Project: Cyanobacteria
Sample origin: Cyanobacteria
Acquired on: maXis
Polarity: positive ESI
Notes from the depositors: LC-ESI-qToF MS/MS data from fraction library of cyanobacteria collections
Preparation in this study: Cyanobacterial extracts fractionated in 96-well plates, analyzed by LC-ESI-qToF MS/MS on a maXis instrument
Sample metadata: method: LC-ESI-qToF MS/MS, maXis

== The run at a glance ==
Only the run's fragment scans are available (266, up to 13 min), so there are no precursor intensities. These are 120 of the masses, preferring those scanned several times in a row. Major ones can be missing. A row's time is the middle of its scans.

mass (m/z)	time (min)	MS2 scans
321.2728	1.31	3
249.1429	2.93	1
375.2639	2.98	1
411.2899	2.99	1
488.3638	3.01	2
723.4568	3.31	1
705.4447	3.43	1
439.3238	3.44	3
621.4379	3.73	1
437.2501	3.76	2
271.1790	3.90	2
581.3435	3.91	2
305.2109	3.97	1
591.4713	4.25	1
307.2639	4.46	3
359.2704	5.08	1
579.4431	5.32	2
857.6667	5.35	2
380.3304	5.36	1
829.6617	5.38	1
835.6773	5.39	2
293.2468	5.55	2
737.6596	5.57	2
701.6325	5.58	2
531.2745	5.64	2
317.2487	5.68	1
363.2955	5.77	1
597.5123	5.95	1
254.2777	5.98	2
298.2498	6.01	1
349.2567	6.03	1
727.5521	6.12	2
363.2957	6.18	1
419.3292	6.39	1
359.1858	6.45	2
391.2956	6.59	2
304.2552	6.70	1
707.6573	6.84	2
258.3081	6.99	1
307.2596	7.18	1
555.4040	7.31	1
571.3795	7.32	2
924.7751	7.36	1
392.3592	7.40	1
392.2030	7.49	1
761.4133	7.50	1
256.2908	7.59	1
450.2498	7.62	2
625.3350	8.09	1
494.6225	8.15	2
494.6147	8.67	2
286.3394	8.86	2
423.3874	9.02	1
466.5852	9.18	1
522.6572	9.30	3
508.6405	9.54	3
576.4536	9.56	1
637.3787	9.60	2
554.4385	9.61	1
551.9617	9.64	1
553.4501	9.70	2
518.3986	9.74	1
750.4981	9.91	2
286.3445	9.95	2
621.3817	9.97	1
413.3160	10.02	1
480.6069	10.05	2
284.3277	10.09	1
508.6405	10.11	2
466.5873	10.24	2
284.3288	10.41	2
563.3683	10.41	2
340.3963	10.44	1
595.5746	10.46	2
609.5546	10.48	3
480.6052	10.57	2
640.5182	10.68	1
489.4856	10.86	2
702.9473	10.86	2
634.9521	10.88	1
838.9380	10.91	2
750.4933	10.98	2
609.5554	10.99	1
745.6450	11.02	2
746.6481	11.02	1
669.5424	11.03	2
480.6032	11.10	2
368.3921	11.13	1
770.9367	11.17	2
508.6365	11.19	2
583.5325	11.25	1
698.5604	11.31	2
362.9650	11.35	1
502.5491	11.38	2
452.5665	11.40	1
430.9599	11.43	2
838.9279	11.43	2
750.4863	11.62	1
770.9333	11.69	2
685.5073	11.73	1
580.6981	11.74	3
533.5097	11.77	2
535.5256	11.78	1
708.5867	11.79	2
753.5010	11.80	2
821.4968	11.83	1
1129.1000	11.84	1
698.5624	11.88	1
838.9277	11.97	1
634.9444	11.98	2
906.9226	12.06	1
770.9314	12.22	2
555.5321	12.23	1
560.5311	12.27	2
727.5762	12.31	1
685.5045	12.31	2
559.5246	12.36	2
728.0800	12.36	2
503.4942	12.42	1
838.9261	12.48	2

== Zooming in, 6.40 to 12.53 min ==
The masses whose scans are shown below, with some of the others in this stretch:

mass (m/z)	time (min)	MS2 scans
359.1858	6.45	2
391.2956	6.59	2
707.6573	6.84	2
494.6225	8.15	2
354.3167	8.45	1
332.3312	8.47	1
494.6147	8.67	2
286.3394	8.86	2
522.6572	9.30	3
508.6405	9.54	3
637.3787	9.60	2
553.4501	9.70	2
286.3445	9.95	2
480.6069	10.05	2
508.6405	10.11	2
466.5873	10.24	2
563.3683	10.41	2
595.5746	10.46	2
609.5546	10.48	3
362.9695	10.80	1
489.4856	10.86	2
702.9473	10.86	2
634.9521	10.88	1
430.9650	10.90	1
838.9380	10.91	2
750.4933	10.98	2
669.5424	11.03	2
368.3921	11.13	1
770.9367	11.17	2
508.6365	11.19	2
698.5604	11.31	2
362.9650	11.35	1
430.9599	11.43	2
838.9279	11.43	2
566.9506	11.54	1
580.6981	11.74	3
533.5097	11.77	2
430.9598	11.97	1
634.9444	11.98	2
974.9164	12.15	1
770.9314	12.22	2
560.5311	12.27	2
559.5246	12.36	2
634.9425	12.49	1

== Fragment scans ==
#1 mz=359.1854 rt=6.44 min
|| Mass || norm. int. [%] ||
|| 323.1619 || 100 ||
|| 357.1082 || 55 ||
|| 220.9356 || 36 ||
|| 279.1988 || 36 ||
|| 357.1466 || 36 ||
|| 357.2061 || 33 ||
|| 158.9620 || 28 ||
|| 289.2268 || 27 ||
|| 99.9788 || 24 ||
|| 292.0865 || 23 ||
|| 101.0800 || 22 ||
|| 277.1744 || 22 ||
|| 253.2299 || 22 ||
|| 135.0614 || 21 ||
Tentative composition C21H27O5+.

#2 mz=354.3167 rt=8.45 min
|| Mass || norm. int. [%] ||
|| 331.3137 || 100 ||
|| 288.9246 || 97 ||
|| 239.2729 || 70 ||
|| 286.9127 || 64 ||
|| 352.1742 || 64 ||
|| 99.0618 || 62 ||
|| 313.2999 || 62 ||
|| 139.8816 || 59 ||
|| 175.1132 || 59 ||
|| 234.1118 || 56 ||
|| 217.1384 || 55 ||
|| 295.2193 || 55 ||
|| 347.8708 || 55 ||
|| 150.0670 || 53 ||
Tentative composition C23H41NNa+. This ion alone may not settle the call.

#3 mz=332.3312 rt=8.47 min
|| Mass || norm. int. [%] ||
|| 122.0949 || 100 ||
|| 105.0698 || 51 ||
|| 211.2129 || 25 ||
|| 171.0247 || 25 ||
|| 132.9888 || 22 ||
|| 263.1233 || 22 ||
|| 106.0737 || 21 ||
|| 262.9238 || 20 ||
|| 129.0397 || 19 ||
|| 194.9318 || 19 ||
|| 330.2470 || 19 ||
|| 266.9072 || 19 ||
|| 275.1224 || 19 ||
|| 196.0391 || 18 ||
Tentative composition C23H42N+.

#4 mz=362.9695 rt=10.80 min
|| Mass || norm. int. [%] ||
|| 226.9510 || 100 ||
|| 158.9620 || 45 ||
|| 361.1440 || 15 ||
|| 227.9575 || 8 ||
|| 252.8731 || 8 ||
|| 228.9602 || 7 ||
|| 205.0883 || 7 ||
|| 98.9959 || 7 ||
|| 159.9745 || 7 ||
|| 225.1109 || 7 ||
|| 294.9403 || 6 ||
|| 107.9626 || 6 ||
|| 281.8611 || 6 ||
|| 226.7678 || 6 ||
Reads as inorganic or metal-containing ion. Estimated probability 0.80.

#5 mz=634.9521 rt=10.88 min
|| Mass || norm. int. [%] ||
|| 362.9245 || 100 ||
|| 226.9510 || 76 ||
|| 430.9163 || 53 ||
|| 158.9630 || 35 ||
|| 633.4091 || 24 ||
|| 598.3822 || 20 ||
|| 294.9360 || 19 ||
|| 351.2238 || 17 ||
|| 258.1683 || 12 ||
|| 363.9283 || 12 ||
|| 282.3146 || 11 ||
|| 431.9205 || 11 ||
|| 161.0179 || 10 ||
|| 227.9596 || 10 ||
Reads as inorganic or metal-containing ion. This scan alone may not settle the call. Estimated probability 0.63.

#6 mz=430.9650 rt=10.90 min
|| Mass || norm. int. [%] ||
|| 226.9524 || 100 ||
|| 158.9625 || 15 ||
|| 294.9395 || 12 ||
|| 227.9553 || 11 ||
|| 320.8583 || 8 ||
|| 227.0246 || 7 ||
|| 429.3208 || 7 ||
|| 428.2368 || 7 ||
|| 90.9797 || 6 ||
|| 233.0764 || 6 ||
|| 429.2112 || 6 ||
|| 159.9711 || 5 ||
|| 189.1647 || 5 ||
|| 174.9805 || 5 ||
Reads as inorganic or metal-containing ion. Estimated probability 0.80.

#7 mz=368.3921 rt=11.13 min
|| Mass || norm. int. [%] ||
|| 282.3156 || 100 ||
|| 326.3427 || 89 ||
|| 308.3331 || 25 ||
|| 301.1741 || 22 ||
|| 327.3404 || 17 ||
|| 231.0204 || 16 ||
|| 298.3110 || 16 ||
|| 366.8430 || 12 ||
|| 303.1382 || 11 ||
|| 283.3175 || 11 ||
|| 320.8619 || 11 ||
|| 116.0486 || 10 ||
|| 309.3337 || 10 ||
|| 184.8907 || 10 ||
Tentative composition C24H50NO+. This scan alone may not settle the call. Estimated probability 0.64.
Peak formulas, by exact mass:
  m/z 326.3427 C21H44NO+ (loss of C3H6)
  m/z 308.3331 C21H42N+ (loss of C3H8O)
  m/z 298.3110 C19H40NO+ (loss of C5H10)
  m/z 282.3156 C19H40N+ (loss of C5H10O)

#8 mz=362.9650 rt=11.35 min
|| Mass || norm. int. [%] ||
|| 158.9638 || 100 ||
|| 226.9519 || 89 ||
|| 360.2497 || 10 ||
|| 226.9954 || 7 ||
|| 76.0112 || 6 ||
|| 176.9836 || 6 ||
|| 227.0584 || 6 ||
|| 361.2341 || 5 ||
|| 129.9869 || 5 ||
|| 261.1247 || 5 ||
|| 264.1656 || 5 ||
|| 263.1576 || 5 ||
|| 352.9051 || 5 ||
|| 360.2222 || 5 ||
Reads as inorganic or metal-containing ion. Estimated probability 0.80.

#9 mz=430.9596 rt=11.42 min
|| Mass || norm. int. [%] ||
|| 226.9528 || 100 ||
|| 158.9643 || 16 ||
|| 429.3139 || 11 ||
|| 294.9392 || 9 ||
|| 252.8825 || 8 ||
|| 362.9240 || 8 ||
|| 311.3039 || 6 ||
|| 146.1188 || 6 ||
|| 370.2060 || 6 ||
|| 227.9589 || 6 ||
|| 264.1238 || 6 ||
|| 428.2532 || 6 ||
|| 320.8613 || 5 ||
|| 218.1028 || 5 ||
Reads as inorganic or metal-containing ion. Estimated probability 0.80.

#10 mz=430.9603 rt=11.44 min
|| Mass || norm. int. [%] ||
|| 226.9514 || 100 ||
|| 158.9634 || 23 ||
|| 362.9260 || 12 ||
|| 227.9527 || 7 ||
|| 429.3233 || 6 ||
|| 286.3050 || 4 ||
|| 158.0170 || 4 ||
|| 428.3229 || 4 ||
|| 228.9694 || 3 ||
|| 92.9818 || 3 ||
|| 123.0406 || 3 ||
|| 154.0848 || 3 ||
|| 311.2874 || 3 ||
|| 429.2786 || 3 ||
Reads as inorganic or metal-containing ion. Estimated probability 0.80.

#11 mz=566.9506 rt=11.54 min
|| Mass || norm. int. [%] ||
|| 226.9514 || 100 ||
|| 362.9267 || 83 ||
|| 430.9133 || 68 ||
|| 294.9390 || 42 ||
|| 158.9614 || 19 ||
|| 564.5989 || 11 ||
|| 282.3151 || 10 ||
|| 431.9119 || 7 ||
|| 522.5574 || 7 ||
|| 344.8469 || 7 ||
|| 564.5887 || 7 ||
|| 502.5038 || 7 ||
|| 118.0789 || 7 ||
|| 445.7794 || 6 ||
Reads as inorganic or metal-containing ion. Estimated probability 0.80.

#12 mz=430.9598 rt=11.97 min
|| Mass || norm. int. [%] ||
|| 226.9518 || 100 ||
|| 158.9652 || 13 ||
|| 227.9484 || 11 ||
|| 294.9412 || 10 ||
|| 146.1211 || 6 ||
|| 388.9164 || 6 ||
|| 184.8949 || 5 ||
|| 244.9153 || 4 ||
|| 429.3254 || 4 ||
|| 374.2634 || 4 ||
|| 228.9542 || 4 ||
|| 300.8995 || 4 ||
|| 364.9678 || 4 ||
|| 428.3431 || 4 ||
Reads as inorganic or metal-containing ion. Estimated probability 0.80.

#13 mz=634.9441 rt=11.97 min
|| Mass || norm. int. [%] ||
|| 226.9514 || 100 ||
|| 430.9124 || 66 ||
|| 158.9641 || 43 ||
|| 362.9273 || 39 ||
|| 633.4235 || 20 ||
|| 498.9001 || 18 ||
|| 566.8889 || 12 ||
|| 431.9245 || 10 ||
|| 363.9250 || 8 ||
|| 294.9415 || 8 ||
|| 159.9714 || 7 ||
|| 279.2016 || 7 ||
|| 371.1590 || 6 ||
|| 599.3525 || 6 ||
Reads as inorganic or metal-containing ion. Estimated probability 0.80.

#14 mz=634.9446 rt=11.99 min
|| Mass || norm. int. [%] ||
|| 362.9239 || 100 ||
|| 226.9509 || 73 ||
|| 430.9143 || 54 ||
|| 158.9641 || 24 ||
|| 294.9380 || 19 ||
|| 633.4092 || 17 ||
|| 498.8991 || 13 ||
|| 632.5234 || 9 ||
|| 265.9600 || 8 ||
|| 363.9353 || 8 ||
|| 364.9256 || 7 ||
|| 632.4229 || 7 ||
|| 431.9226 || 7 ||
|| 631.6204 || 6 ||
Reads as inorganic or metal-containing ion. Estimated probability 0.80.

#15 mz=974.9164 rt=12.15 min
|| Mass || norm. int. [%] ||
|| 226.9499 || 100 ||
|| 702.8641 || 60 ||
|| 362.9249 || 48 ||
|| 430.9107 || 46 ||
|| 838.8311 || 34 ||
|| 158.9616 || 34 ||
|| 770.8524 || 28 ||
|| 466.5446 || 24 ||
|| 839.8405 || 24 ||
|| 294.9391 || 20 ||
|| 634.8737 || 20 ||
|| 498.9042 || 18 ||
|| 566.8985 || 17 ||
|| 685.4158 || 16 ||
Tentative composition C62H120NO6+. This scan alone may not settle the call. Some main peaks are unassigned, so the spectrum may be mixed.

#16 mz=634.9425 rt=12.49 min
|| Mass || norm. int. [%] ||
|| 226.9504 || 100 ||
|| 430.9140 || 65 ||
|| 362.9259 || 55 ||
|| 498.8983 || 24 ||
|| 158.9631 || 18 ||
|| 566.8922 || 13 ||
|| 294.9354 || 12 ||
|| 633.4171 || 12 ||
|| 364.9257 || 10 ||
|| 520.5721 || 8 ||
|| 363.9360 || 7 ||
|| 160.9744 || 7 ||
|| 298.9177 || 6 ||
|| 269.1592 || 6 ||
Reads as inorganic or metal-containing ion. Estimated probability 0.80.

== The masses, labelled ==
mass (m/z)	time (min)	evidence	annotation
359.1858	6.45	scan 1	tentatively C21H27O5+
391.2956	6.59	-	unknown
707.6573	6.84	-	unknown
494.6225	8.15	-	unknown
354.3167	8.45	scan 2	tentatively C23H41NNa+
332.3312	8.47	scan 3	tentatively C23H42N+
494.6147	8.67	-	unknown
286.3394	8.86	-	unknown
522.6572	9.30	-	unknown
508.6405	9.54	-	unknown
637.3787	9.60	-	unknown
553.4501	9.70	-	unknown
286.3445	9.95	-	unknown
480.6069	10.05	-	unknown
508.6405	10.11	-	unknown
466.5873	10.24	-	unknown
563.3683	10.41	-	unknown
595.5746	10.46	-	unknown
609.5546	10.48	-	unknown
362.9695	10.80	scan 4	probably an inorganic or metal-containing ion
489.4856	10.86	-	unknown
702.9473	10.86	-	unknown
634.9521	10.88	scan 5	probably an inorganic or metal-containing ion
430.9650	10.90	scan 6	probably an inorganic or metal-containing ion
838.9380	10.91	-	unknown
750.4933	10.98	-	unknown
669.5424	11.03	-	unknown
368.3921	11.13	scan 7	tentatively C24H50NO+
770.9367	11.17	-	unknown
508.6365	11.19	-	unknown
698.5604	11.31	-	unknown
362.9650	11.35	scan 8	probably an inorganic or metal-containing ion
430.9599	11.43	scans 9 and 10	probably an inorganic or metal-containing ion
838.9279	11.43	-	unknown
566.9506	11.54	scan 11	probably an inorganic or metal-containing ion
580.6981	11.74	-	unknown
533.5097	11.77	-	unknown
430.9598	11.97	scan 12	probably an inorganic or metal-containing ion
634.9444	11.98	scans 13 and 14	probably an inorganic or metal-containing ion
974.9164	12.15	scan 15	tentatively C62H120NO6+ (the spectrum may be mixed)
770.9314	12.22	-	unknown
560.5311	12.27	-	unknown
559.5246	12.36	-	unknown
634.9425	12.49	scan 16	probably an inorganic or metal-containing ion